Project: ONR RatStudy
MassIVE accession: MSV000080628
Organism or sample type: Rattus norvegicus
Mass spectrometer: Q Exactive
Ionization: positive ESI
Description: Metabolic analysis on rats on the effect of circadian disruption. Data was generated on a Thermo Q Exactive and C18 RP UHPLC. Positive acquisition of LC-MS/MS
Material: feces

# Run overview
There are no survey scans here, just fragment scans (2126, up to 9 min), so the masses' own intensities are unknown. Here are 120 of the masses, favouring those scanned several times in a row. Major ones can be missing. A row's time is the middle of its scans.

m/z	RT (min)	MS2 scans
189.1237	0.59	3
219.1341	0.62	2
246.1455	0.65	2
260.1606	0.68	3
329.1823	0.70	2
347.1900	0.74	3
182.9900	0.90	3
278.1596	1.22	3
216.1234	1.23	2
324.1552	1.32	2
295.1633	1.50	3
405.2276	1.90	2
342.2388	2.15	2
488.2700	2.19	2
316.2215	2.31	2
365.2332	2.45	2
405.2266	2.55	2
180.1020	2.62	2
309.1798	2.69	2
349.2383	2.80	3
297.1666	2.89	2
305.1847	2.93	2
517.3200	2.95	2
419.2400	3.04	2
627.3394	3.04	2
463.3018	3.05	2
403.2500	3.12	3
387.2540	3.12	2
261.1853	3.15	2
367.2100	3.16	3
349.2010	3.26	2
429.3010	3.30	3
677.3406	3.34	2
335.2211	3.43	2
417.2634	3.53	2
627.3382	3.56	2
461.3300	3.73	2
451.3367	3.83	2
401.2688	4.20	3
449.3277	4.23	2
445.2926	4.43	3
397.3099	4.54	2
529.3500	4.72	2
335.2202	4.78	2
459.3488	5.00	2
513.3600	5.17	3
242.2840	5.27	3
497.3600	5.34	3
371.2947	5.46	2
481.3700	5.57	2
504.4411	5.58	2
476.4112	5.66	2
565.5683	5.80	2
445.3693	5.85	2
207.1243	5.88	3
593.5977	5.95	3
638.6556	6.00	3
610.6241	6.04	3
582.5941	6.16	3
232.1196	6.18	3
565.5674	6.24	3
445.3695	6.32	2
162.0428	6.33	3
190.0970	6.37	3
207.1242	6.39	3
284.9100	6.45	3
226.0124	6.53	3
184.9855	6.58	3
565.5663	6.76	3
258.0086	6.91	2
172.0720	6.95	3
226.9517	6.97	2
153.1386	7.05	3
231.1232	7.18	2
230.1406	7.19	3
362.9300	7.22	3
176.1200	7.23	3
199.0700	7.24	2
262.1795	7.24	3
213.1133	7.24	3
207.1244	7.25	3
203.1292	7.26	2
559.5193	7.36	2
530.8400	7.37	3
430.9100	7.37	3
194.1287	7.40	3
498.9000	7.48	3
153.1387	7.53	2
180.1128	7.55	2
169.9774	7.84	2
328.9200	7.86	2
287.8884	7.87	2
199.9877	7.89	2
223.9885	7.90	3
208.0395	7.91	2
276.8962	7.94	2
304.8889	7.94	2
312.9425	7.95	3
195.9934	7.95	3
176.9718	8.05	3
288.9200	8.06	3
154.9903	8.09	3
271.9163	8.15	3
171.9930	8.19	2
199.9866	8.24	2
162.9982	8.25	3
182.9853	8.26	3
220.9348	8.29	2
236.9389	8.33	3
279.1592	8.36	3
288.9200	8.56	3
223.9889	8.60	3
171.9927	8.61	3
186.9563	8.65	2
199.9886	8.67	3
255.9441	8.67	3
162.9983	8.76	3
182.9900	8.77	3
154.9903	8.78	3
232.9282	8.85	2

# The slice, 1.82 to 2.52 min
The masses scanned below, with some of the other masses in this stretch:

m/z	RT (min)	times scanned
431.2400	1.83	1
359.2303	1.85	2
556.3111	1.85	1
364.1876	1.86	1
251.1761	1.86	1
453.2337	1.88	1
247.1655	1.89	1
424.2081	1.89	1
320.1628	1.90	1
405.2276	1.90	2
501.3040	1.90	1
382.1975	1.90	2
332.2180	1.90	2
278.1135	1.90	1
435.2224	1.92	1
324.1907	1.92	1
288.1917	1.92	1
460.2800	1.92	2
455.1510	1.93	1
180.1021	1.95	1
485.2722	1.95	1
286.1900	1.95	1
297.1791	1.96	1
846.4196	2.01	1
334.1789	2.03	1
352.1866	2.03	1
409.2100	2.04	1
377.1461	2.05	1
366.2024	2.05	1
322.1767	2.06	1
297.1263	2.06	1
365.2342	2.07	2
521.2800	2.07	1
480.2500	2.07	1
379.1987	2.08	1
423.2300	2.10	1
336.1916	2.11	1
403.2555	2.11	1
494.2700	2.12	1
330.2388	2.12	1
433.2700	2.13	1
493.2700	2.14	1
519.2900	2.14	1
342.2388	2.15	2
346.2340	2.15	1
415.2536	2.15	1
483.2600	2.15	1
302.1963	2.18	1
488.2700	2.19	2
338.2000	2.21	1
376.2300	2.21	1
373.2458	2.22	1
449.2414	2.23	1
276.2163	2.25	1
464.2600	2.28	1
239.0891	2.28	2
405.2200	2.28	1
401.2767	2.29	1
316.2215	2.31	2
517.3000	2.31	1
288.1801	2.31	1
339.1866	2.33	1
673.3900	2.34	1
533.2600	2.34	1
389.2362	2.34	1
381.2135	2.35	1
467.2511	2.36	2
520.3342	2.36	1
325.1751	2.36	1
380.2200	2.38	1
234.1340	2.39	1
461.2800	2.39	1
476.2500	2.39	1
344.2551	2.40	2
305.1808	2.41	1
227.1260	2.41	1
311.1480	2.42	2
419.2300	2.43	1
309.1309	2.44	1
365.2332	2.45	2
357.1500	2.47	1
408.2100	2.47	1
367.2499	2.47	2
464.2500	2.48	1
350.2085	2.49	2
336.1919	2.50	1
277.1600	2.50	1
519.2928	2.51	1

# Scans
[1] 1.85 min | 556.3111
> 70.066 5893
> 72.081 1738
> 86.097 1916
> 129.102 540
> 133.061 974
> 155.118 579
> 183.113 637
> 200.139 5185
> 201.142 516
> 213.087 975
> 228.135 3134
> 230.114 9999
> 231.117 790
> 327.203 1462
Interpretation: Likely formula C24H41N7O8 ([M+H]+, ion C24H42N7O8+).
Chance of each structure for C24H41N7O8 [M+H]+: CCC(C)C(NC(=O)C(N)CC(N)=O)C(=O)NC(C(=O)N1CCCC1C(=O)NC(CC(N)=O)C(=O)O)C(C)C (in silico): 0.12; CC(C)CC(NC(=O)C(N)CC(N)=O)C(=O)NC(C(=O)N1CCCC1C(=O)NC(CC(N)=O)C(=O)O)C(C)C (in silico): 0.03; none of these: 0.85
Peak assignments: m/z 228.135 C10H18N3O3+; m/z 213.087 C9H13N2O4+; m/z 200.139 C9H18N3O2+; m/z 183.113 C9H15N2O2+; m/z 155.118 C8H15N2O+; m/z 133.061 C4H9N2O3+; m/z 129.102 C6H13N2O+; m/z 86.097 C5H12N+; m/z 72.081 C4H10N+; m/z 70.066 C4H8N+

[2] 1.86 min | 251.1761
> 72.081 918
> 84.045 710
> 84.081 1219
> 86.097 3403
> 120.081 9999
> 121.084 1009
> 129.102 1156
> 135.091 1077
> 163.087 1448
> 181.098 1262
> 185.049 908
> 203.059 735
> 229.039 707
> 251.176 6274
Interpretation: Ion formula C14H23N2O2+; adduct and structure open.
Peak assignments: m/z 251.176 C14H23N2O2+ (precursor); m/z 181.098 C9H13N2O2+ loss of C5H10; m/z 163.087 C9H11N2O+ loss of C5H12O; m/z 135.091 C8H11N2+; m/z 129.102 C6H13N2O+; m/z 120.081 C8H10N+; m/z 86.097 C5H12N+; m/z 84.081 C5H10N+; m/z 84.045 C4H6NO+; m/z 72.081 C4H10N+

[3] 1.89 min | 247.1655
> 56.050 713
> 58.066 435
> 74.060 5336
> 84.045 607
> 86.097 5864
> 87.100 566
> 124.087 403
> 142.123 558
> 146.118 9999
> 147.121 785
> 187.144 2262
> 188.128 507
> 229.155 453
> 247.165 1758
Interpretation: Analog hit: Thr-Ile | CCC(C)C(NC(=O)C(N)C(C)O)C(=O)O | [M+H]+ | delta +14.0157 | +CH2. 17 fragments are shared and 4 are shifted. That gives C11H22N2O4 ([M+H]+). Likely change: one more CH2 (methylated form or homolog). The link is tentative.
Peak assignments: m/z 247.165 C11H23N2O4+ (precursor); m/z 229.155 C11H21N2O3+ loss of H2O; m/z 187.144 C9H19N2O2+ loss of C2H4O2; m/z 146.118 C7H16NO2+; m/z 142.123 C8H16NO+; m/z 86.097 C5H12N+; m/z 84.045 C4H6NO+; m/z 74.060 C3H8NO+; m/z 58.066 C3H8N+; m/z 56.050 C3H6N+

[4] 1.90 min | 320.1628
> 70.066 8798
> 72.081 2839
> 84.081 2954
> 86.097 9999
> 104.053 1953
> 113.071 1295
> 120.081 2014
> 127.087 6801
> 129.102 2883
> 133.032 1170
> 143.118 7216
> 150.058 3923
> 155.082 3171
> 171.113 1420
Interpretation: Likely formula C13H25N3O4S ([M+H]+, ion C13H26N3O4S+). Likely class: Carboxylic acids and derivatives.
Chance of each structure for C13H25N3O4S [M+H]+: Gly-Leu-Met, CSCCC(NC(=O)C(CC(C)C)NC(=O)CN)C(=O)O: 0.21; Gly-Ile-Met, CCC(C)C(NC(=O)CN)C(=O)NC(CCSC)C(=O)O: 0.04; none of these: 0.75
Peak assignments: m/z 171.113 C8H15N2O2+; m/z 155.082 C7H11N2O2+; m/z 150.058 C5H12NO2S+; m/z 143.118 C7H15N2O+; m/z 133.032 C5H9O2S+; m/z 129.102 C6H13N2O+; m/z 127.087 C6H11N2O+; m/z 120.081 C8H10N+; m/z 113.071 C5H9N2O+; m/z 104.053 C4H10NS+; m/z 86.097 C5H12N+; m/z 84.081 C5H10N+; m/z 72.081 C4H10N+; m/z 70.066 C4H8N+

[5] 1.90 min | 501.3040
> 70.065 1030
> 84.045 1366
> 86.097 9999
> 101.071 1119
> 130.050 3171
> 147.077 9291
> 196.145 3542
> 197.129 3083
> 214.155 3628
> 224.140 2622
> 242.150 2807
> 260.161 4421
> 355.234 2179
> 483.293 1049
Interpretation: Likely formula C22H40N6O7 ([M+H]+, ion C22H41N6O7+).
Chance of each structure for C22H40N6O7 [M+H]+: CC(C)CC(NC(=O)C(N)CCC(N)=O)C(=O)NC(CC(C)C)C(=O)NC(CCC(N)=O)C(=O)O (in silico): 0.11; CCC(C)C(NC(=O)C(N)CCC(N)=O)C(=O)NC(CC(C)C)C(=O)NC(CCC(N)=O)C(=O)O (in silico): 0.04; none of these: 0.85
Peak assignments: m/z 483.293 C22H39N6O6+ loss of H2O; m/z 355.234 C17H31N4O4+; m/z 260.161 C11H22N3O4+; m/z 242.150 C11H20N3O3+; m/z 224.140 C11H18N3O2+; m/z 214.155 C10H20N3O2+; m/z 197.129 C10H17N2O2+; m/z 196.145 C10H18N3O+; m/z 147.077 C5H11N2O3+; m/z 130.050 C5H8NO3+; m/z 101.071 C4H9N2O+; m/z 86.097 C5H12N+; m/z 84.045 C4H6NO+; m/z 70.065 C4H8N+

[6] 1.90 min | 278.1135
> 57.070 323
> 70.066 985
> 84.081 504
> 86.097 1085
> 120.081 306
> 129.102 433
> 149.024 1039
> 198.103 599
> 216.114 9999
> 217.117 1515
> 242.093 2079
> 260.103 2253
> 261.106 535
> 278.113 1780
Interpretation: Ion formula C13H16N3O4+; adduct and structure open.
Peak assignments: m/z 278.113 C13H16N3O4+ (precursor); m/z 260.103 C13H14N3O3+ loss of H2O; m/z 242.093 C13H12N3O2+ loss of 2 H2O; m/z 216.114 C12H14N3O+ loss of CH2O3; m/z 198.103 C12H12N3+ loss of CH4O4; m/z 149.024 C8H5O3+; m/z 86.097 C5H12N+; m/z 84.081 C5H10N+; m/z 70.066 C4H8N+

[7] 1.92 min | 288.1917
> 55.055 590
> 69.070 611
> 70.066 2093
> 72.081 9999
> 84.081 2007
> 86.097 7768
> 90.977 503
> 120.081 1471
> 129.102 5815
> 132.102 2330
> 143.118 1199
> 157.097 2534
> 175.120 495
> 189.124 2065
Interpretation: Likely formula C13H25N3O4 ([M+H]+, ion C13H26N3O4+). Likely class: Polypeptides.
Chance of each structure for C13H25N3O4 [M+H]+: Val-Gly-Ile, CCC(C)C(NC(=O)CNC(=O)C(N)C(C)C)C(=O)O: 0.36; Val-Gly-Leu, CC(C)CC(NC(=O)CNC(=O)C(N)C(C)C)C(=O)O: 0.09; none of these: 0.55
Peak assignments: m/z 189.124 C8H17N2O3+ loss of C5H9NO; m/z 157.097 C7H13N2O2+; m/z 143.118 C7H15N2O+; m/z 132.102 C6H14NO2+; m/z 129.102 C6H13N2O+; m/z 120.081 C8H10N+; m/z 86.097 C5H12N+; m/z 84.081 C5H10N+; m/z 72.081 C4H10N+; m/z 70.066 C4H8N+; m/z 69.070 C5H9+; m/z 55.055 C4H7+

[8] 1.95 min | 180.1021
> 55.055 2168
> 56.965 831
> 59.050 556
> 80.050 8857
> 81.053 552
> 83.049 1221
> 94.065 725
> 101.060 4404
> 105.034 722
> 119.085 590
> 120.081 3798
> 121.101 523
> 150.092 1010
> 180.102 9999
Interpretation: Ion formula C10H14NO2+; adduct and structure open.
Chance of each structure for C10H14NO2 [M]+: carboxybutylpyridinium, O=C(O)CCCC[n+]1ccccc1: 0.29; none of these: 0.71
Peak assignments: m/z 180.102 C10H14NO2+ (precursor); m/z 150.092 C9H12NO+ loss of CH2O; m/z 121.101 C9H13+ loss of CHNO2; m/z 120.081 C8H10N+ loss of C2H4O2; m/z 119.085 C9H11+ loss of CH3NO2; m/z 105.034 C7H5O+ loss of C3H9NO; m/z 101.060 C5H9O2+ loss of C5H5N; m/z 94.065 C6H8N+ loss of C4H6O2; m/z 83.049 C5H7O+ loss of C5H7NO; m/z 80.050 C5H6N+; m/z 59.050 C3H7O+; m/z 55.055 C4H7+

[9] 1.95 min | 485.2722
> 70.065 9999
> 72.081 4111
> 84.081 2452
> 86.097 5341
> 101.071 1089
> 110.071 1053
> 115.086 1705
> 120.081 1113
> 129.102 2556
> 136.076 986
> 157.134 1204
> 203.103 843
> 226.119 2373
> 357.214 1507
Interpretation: Likely formula C21H36N6O7 ([M+H]+, ion C21H37N6O7+). Likely class: Polypeptides.
Peak assignments: m/z 357.214 C16H29N4O5+; m/z 226.119 C10H16N3O3+; m/z 203.103 C8H15N2O4+; m/z 157.134 C8H17N2O+; m/z 136.076 C8H10NO+; m/z 129.102 C6H13N2O+; m/z 120.081 C8H10N+; m/z 115.086 C5H11N2O+; m/z 110.071 C5H8N3+; m/z 101.071 C4H9N2O+; m/z 86.097 C5H12N+; m/z 84.081 C5H10N+; m/z 72.081 C4H10N+; m/z 70.065 C4H8N+

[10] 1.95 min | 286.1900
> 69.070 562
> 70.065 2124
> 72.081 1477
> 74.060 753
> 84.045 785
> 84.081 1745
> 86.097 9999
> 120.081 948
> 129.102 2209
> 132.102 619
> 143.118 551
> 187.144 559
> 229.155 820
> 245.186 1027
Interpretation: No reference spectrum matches. Formula: undetermined. Fragments with one fitting formula: 120.081 C8H10N+, 86.097 C5H12N+, 84.081 C5H10N+, 84.045 C4H6NO+, 74.060 C3H8NO+, 72.081 C4H10N+, 70.065 C4H8N+, 69.070 C5H9+. Commonly read as 86.097 (leucine or isoleucine immonium), 84.081 (lysine or pipecolate immonium), 70.065 (proline immonium), though other structures fit.

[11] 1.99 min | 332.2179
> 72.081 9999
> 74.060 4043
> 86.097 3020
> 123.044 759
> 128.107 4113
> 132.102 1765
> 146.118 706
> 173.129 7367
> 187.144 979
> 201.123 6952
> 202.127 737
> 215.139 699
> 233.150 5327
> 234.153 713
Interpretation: Likely formula C15H29N3O5 ([M+H]+, ion C15H30N3O5+).
Chance of each structure for C15H29N3O5 [M+H]+: Val-Thr-Leu, CC(C)CC(NC(=O)C(NC(=O)C(N)C(C)C)C(C)O)C(=O)O: 0.13; Val-Thr-Ile, CCC(C)C(NC(=O)C(NC(=O)C(N)C(C)C)C(C)O)C(=O)O: 0.05; none of these: 0.82
Peak assignments: m/z 233.150 C10H21N2O4+ loss of C5H9NO; m/z 215.139 C10H19N2O3+; m/z 201.123 C9H17N2O3+; m/z 187.144 C9H19N2O2+; m/z 173.129 C8H17N2O2+; m/z 146.118 C7H16NO2+; m/z 132.102 C6H14NO2+; m/z 128.107 C7H14NO+; m/z 123.044 C7H7O2+; m/z 86.097 C5H12N+; m/z 74.060 C3H8NO+; m/z 72.081 C4H10N+

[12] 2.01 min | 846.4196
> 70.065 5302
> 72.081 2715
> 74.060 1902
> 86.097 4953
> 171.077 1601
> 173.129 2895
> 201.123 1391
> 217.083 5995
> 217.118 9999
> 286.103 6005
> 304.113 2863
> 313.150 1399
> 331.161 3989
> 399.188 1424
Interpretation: Likely formula C35H59N9O15 ([M+H]+, ion C35H60N9O15+).
Peak assignments: m/z 217.118 C9H17N2O4+; m/z 201.123 C9H17N2O3+; m/z 173.129 C8H17N2O2+; m/z 171.077 C7H11N2O3+; m/z 86.097 C5H12N+; m/z 74.060 C3H8NO+; m/z 72.081 C4H10N+; m/z 70.065 C4H8N+

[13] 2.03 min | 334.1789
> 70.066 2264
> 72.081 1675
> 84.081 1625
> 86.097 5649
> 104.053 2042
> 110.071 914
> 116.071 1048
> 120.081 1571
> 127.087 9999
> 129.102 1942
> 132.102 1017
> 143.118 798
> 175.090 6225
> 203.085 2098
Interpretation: Likely formula C14H27N3O4S ([M+H]+, ion C14H28N3O4S+).
Chance of each structure for C14H27N3O4S [M+H]+: Ala-Met-Ile, CCC(C)C(NC(=O)C(CCSC)NC(=O)C(C)N)C(=O)O: 0.25; none of these: 0.75
Peak assignments: m/z 203.085 C8H15N2O2S+; m/z 175.090 C7H15N2OS+; m/z 143.118 C7H15N2O+; m/z 132.102 C6H14NO2+; m/z 129.102 C6H13N2O+; m/z 127.087 C6H11N2O+; m/z 120.081 C8H10N+; m/z 116.071 C5H10NO2+; m/z 110.071 C5H8N3+; m/z 104.053 C4H10NS+; m/z 86.097 C5H12N+; m/z 84.081 C5H10N+; m/z 72.081 C4H10N+; m/z 70.066 C4H8N+

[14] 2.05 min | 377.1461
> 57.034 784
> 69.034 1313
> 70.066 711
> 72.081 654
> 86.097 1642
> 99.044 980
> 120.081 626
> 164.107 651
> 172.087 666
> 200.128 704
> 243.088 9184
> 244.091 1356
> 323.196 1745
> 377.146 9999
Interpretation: C17H20N4O6, [M+H]+: Riboflavin or an isomer (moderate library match). Cc1cc2nc3c(=O)[nH]c(=O)nc-3n(CC(O)C(O)C(O)CO)c2cc1C.
Peak assignments: m/z 377.146 C17H21N4O6+ (precursor); m/z 172.087 C10H10N3+; m/z 99.044 C5H7O2+; m/z 69.034 C4H5O+; m/z 57.034 C3H5O+

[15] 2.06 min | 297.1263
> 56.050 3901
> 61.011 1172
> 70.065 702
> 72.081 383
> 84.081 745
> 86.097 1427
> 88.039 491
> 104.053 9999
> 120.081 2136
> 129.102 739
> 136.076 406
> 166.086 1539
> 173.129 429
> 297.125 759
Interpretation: Neutral formula C14H20N2O3S ([M+H]+); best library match H-Met-Phe-OH, SMILES CSCCC(N)C(=O)NC(Cc1ccccc1)C(=O)O.
Peak assignments: m/z 297.125 C14H21N2O3S+ (precursor); m/z 166.086 C9H12NO2+; m/z 120.081 C8H10N+ phenylalanine immonium; m/z 104.053 C4H10NS+; m/z 86.097 C5H12N+; m/z 84.081 C5H10N+; m/z 72.081 C4H10N+; m/z 70.065 C4H8N+; m/z 61.011 C2H5S+; m/z 56.050 C3H6N+

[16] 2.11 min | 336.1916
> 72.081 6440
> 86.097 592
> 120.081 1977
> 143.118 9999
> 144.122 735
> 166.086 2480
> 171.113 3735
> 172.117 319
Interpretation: [M+H]+ of C17H25N3O4; a weak lead is Ala-Val-Phe, CC(N)C(=O)NC(C(=O)NC(Cc1ccccc1)C(=O)O)C(C)C or something close to it.
Chance of each structure for C17H25N3O4 [M+H]+: Ala-Val-Phe, CC(N)C(=O)NC(C(=O)NC(Cc1ccccc1)C(=O)O)C(C)C: 0.25; Val-Ala-Phe, CC(NC(=O)C(N)C(C)C)C(=O)NC(Cc1ccccc1)C(=O)O: 0.07; none of these: 0.68
Peak assignments: m/z 171.113 C8H15N2O2+; m/z 166.086 C9H12NO2+; m/z 143.118 C7H15N2O+; m/z 120.081 C8H10N+; m/z 86.097 C5H12N+; m/z 72.081 C4H10N+

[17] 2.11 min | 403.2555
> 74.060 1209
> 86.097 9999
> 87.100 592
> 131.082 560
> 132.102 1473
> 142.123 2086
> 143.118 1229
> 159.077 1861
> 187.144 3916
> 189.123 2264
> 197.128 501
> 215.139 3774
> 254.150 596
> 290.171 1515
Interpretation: Likely formula C18H34N4O6 ([M+H]+, ion C18H35N4O6+).
Peak assignments: m/z 290.171 C12H24N3O5+; m/z 254.150 C12H20N3O3+; m/z 215.139 C10H19N2O3+; m/z 197.128 C10H17N2O2+; m/z 189.123 C8H17N2O3+; m/z 187.144 C9H19N2O2+; m/z 159.077 C6H11N2O3+; m/z 143.118 C7H15N2O+; m/z 142.123 C8H16NO+; m/z 132.102 C6H14NO2+; m/z 131.082 C5H11N2O2+; m/z 86.097 C5H12N+; m/z 74.060 C3H8NO+

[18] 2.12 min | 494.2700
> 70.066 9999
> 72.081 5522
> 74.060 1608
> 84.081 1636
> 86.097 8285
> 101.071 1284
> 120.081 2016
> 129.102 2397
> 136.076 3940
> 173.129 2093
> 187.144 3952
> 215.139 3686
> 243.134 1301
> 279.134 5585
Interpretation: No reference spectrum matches. Formula: undetermined. Fragments with one fitting formula: 120.081 C8H10N+, 101.071 C4H9N2O+, 86.097 C5H12N+, 84.081 C5H10N+, 74.060 C3H8NO+, 72.081 C4H10N+, 70.066 C4H8N+. Commonly read as 120.081 (phenylalanine immonium), 86.097 (leucine or isoleucine immonium), 84.081 (lysine or pipecolate immonium), though other structures fit.

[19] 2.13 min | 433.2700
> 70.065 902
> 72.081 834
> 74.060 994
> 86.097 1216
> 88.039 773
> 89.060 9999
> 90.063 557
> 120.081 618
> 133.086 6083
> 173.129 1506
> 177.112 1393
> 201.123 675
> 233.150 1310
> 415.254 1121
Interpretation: Tentative composition C24H37N2O5+.
Peak assignments: m/z 233.150 C10H21N2O4+; m/z 201.123 C9H17N2O3+; m/z 173.129 C8H17N2O2+; m/z 120.081 C8H10N+; m/z 88.039 C3H6NO2+; m/z 86.097 C5H12N+; m/z 74.060 C3H8NO+; m/z 72.081 C4H10N+; m/z 70.065 C4H8N+

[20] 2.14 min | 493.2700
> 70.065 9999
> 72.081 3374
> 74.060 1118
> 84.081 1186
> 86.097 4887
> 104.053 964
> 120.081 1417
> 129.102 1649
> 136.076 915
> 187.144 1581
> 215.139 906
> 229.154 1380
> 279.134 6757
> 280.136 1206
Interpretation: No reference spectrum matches. Candidate ion formulas, none certain: C29H37N2O5+ 0.31. Fragments with one fitting formula: 120.081 C8H10N+, 86.097 C5H12N+, 84.081 C5H10N+, 74.060 C3H8NO+, 72.081 C4H10N+, 70.065 C4H8N+. Commonly read as 86.097 (leucine or isoleucine immonium), 70.065 (proline immonium), though other structures fit.

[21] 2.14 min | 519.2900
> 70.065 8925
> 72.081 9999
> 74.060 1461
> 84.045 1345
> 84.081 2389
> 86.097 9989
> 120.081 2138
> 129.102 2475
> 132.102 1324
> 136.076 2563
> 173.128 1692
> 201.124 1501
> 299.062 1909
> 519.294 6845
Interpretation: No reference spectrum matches. Candidate ion formulas, none certain: C24H43N2O10+ 0.12; C28H43N2O5S+ 0.08. Fragments with one fitting formula: 120.081 C8H10N+, 86.097 C5H12N+, 84.081 C5H10N+, 84.045 C4H6NO+, 74.060 C3H8NO+, 72.081 C4H10N+, 70.065 C4H8N+. Commonly read as 120.081 (phenylalanine immonium), 86.097 (leucine or isoleucine immonium), 84.081 (lysine or pipecolate immonium), though other structures fit.

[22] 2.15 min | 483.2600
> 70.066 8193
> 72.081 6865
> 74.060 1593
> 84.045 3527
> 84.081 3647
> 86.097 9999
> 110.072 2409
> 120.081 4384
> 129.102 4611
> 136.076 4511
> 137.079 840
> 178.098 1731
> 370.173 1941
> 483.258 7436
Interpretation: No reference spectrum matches. Formula: undetermined. Fragments with one fitting formula: 120.081 C8H10N+, 86.097 C5H12N+, 84.081 C5H10N+, 84.045 C4H6NO+, 74.060 C3H8NO+, 72.081 C4H10N+, 70.066 C4H8N+. Commonly read as 120.081 (phenylalanine immonium), 86.097 (leucine or isoleucine immonium), 84.081 (lysine or pipecolate immonium), though other structures fit.

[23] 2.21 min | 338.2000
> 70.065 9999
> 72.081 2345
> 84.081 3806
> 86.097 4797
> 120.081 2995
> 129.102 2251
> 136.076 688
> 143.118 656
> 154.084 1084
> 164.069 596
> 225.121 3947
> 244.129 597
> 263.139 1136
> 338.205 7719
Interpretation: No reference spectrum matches. Formula: undetermined. Fragments with one fitting formula: 143.118 C7H15N2O+, 120.081 C8H10N+, 86.097 C5H12N+, 84.081 C5H10N+, 72.081 C4H10N+, 70.065 C4H8N+. Commonly read as 120.081 (phenylalanine immonium), 86.097 (leucine or isoleucine immonium), 84.081 (lysine or pipecolate immonium), though other structures fit.

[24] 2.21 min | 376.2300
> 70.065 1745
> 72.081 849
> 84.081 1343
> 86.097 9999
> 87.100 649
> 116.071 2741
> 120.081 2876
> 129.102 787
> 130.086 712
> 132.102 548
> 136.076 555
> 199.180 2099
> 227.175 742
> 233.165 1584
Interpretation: [M+H]+ of C17H33N3O4S; a weak lead is Leu-Ile-Met, CCC(C)C(NC(=O)C(N)CC(C)C)C(=O)NC(CCSC)C(=O)O or something close to it.
Peak assignments: m/z 233.165 C14H21N2O+; m/z 227.175 C12H23N2O2+; m/z 199.180 C11H23N2O+; m/z 136.076 C8H10NO+; m/z 132.102 C6H14NO2+; m/z 130.086 C6H12NO2+; m/z 129.102 C6H13N2O+; m/z 120.081 C8H10N+; m/z 116.071 C5H10NO2+; m/z 86.097 C5H12N+; m/z 84.081 C5H10N+; m/z 72.081 C4H10N+; m/z 70.065 C4H8N+

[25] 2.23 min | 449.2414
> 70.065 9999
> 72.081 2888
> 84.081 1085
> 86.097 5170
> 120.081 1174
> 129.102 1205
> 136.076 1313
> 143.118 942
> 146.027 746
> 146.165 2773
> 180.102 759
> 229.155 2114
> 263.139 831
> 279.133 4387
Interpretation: Tentative composition C22H33N4O6+.
Peak assignments: m/z 279.133 C14H19N2O4+; m/z 263.139 C14H19N2O3+; m/z 229.155 C11H21N2O3+; m/z 180.102 C10H14NO2+; m/z 146.165 C7H20N3+; m/z 143.118 C7H15N2O+; m/z 136.076 C8H10NO+; m/z 129.102 C6H13N2O+; m/z 120.081 C8H10N+; m/z 86.097 C5H12N+; m/z 84.081 C5H10N+; m/z 72.081 C4H10N+; m/z 70.065 C4H8N+

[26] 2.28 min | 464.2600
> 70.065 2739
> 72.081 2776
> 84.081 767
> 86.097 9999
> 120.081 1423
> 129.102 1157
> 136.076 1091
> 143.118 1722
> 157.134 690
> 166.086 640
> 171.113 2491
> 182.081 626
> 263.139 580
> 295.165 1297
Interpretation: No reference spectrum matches. Formula: undetermined. Fragments with one fitting formula: 157.134 C8H17N2O+, 120.081 C8H10N+, 86.097 C5H12N+, 84.081 C5H10N+, 72.081 C4H10N+, 70.065 C4H8N+. Commonly read as 86.097 (leucine or isoleucine immonium), 70.065 (proline immonium), though other structures fit.

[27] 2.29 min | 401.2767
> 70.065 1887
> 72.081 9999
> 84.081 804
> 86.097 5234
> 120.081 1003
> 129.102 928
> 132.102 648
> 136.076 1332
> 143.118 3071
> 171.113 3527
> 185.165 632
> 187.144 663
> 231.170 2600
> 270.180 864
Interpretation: [M+H]+ of C19H36N4O5; a weak lead is CCC(C)C(NC(=O)C(NC(=O)C(C)NC(=O)C(N)C(C)C)C(C)C)C(=O)O or something close to it.
Peak assignments: m/z 270.180 C13H24N3O3+; m/z 231.170 C11H23N2O3+; m/z 187.144 C9H19N2O2+; m/z 185.165 C10H21N2O+; m/z 171.113 C8H15N2O2+; m/z 143.118 C7H15N2O+; m/z 136.076 C8H10NO+; m/z 132.102 C6H14NO2+; m/z 129.102 C6H13N2O+; m/z 120.081 C8H10N+; m/z 86.097 C5H12N+; m/z 84.081 C5H10N+; m/z 72.081 C4H10N+; m/z 70.065 C4H8N+

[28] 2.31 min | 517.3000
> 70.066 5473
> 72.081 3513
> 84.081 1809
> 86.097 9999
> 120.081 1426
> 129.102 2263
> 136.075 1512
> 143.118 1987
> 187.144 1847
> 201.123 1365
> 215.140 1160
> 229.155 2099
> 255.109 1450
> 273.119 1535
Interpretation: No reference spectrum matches. Formula: undetermined. Fragments with one fitting formula: 120.081 C8H10N+, 86.097 C5H12N+, 84.081 C5H10N+, 72.081 C4H10N+, 70.066 C4H8N+. Commonly read as 86.097 (leucine or isoleucine immonium), 84.081 (lysine or pipecolate immonium), 70.066 (proline immonium), though other structures fit.

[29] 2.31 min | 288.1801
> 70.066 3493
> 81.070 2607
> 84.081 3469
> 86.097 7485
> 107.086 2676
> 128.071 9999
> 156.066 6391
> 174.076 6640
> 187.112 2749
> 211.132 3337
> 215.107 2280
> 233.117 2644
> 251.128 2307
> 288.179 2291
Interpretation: Tentative composition C14H26NO5+.
Peak assignments: m/z 288.179 C14H26NO5+ (precursor); m/z 211.132 C12H19O3+ loss of C2H7NO2; m/z 187.112 C13H15O+; m/z 174.076 C7H12NO4+; m/z 156.066 C7H10NO3+; m/z 128.071 C6H10NO2+; m/z 107.086 C8H11+; m/z 86.097 C5H12N+; m/z 84.081 C5H10N+; m/z 81.070 C6H9+; m/z 70.066 C4H8N+

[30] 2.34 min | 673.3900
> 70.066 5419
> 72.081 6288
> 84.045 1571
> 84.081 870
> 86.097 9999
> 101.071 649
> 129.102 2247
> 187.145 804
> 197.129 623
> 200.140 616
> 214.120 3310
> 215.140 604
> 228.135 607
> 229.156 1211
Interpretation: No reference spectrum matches. Formula: undetermined. Fragments with one fitting formula: 101.071 C4H9N2O+, 86.097 C5H12N+, 84.081 C5H10N+, 84.045 C4H6NO+, 72.081 C4H10N+, 70.066 C4H8N+. Commonly read as 86.097 (leucine or isoleucine immonium), 84.045 (glutamate or glutamine fragment), 70.066 (proline immonium), though other structures fit.

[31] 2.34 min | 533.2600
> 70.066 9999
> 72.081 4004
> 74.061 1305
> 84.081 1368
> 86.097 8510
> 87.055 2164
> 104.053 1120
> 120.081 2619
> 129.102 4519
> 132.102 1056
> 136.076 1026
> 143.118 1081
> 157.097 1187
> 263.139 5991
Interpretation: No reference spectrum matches. Formula: undetermined. Fragments with one fitting formula: 120.081 C8H10N+, 87.055 C3H7N2O+, 86.097 C5H12N+, 84.081 C5H10N+, 74.061 C3H8NO+, 72.081 C4H10N+, 70.066 C4H8N+. Commonly read as 120.081 (phenylalanine immonium), 86.097 (leucine or isoleucine immonium), 70.066 (proline immonium), though other structures fit.

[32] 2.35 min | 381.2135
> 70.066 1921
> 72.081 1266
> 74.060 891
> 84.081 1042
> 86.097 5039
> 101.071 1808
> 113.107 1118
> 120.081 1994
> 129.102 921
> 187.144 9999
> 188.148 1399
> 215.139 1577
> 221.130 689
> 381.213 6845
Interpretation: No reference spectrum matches. Candidate ion formulas, none certain: C18H29N4O5+ 0.51. Top candidate: [M+H]+ of C18H28N4O5. Assuming C18H29N4O5+: assigned ions: 221.130 C12H17N2O2+, 215.139 C10H19N2O3+, 187.144 C9H19N2O2+, 129.102 C6H13N2O+, 120.081 C8H10N+, 113.107 C6H13N2+, 101.071 C4H9N2O+, 86.097 C5H12N+, 84.081 C5H10N+, 74.060 C3H8NO+, 72.081 C4H10N+, 70.066 C4H8N+.

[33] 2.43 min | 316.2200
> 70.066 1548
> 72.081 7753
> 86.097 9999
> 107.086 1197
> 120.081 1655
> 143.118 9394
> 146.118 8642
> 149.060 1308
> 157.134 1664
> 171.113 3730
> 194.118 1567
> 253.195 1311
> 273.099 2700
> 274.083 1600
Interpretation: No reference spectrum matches. Formula: undetermined. Fragments with one fitting formula: 107.086 C8H11+, 86.097 C5H12N+, 72.081 C4H10N+, 70.066 C4H8N+. Commonly read as 86.097 (leucine or isoleucine immonium), 70.066 (proline immonium), though other structures fit.

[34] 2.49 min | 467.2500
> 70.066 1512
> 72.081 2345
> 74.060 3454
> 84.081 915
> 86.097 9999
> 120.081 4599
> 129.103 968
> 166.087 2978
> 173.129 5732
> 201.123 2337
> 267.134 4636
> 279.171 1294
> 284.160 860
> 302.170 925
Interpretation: Tentative composition C22H35N4O7+.
Peak assignments: m/z 302.170 C13H24N3O5+; m/z 284.160 C13H22N3O4+; m/z 279.171 C15H23N2O3+; m/z 267.134 C13H19N2O4+; m/z 201.123 C9H17N2O3+; m/z 173.129 C8H17N2O2+; m/z 166.087 C9H12NO2+; m/z 129.103 C6H13N2O+; m/z 120.081 C8H10N+; m/z 86.097 C5H12N+; m/z 84.081 C5H10N+; m/z 74.060 C3H8NO+; m/z 72.081 C4H10N+; m/z 70.066 C4H8N+

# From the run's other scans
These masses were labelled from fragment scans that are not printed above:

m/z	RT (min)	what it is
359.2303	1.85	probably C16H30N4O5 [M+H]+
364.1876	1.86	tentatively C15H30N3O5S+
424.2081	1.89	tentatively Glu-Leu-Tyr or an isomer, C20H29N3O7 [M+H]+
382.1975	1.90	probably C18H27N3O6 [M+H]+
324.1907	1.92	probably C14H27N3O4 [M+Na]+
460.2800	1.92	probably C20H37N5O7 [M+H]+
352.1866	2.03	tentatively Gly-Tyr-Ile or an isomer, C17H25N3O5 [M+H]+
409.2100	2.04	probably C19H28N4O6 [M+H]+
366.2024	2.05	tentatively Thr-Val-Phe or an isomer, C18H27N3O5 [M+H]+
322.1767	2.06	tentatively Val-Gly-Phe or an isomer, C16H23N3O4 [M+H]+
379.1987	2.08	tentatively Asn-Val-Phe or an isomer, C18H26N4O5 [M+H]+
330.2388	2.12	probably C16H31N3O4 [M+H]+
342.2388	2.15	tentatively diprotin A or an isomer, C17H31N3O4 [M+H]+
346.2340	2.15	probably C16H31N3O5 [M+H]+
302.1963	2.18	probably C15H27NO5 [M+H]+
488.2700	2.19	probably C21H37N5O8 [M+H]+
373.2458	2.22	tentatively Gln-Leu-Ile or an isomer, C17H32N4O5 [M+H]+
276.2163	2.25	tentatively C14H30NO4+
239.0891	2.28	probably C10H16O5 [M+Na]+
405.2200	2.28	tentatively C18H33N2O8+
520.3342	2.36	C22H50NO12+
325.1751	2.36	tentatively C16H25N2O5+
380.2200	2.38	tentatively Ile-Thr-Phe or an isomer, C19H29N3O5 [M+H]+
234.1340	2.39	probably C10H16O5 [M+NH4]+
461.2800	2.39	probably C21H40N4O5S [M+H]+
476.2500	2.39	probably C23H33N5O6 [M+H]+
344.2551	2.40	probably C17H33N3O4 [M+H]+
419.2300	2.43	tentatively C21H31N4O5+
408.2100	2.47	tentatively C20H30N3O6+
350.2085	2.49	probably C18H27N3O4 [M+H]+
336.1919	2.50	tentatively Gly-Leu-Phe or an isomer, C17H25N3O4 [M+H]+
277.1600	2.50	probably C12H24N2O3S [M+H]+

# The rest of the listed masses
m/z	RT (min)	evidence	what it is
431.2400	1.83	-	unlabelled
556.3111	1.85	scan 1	probably C24H41N7O8 [M+H]+
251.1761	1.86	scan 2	C14H23N2O2+
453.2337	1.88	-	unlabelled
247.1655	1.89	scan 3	probably C11H22N2O4 [M+H]+
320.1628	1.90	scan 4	probably C13H25N3O4S [M+H]+
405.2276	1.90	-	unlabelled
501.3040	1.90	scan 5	probably C22H40N6O7 [M+H]+
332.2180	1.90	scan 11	probably C15H29N3O5 [M+H]+
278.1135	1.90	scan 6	C13H16N3O4+
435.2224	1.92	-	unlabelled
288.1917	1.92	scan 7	probably C13H25N3O4 [M+H]+
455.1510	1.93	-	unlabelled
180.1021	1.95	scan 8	C10H14NO2+
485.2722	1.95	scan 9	probably C21H36N6O7 [M+H]+
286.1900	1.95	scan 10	unlabelled
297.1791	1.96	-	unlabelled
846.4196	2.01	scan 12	probably C35H59N9O15 [M+H]+
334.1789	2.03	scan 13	probably C14H27N3O4S [M+H]+
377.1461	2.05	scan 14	tentatively Riboflavin or an isomer, C17H20N4O6 [M+H]+
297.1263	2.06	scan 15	putatively H-Met-Phe-OH, C14H20N2O3S [M+H]+
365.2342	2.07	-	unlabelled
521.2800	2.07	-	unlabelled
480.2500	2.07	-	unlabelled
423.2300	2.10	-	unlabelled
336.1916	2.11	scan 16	tentatively Ala-Val-Phe or an isomer, C17H25N3O4 [M+H]+
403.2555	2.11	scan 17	probably C18H34N4O6 [M+H]+
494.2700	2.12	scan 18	unlabelled
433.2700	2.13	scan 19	tentatively C24H37N2O5+
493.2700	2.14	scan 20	unlabelled
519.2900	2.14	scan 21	unlabelled
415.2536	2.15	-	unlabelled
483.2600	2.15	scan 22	unlabelled
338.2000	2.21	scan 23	unlabelled
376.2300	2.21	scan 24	tentatively Leu-Ile-Met or an isomer, C17H33N3O4S [M+H]+
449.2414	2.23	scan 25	tentatively C22H33N4O6+
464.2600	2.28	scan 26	unlabelled
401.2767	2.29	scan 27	tentatively CCC(C)C(NC(=O)C(NC(=O)C(C)NC(=O)C(N)C(C)C)C(C)C)C(=O)O or an isomer, C19H36N4O5 [M+H]+
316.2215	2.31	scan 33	unlabelled
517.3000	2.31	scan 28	unlabelled
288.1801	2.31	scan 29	tentatively C14H26NO5+
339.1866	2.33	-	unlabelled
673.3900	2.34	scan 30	unlabelled
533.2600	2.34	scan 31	unlabelled
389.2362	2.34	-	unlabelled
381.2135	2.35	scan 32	unlabelled
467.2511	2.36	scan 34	tentatively C22H35N4O7+
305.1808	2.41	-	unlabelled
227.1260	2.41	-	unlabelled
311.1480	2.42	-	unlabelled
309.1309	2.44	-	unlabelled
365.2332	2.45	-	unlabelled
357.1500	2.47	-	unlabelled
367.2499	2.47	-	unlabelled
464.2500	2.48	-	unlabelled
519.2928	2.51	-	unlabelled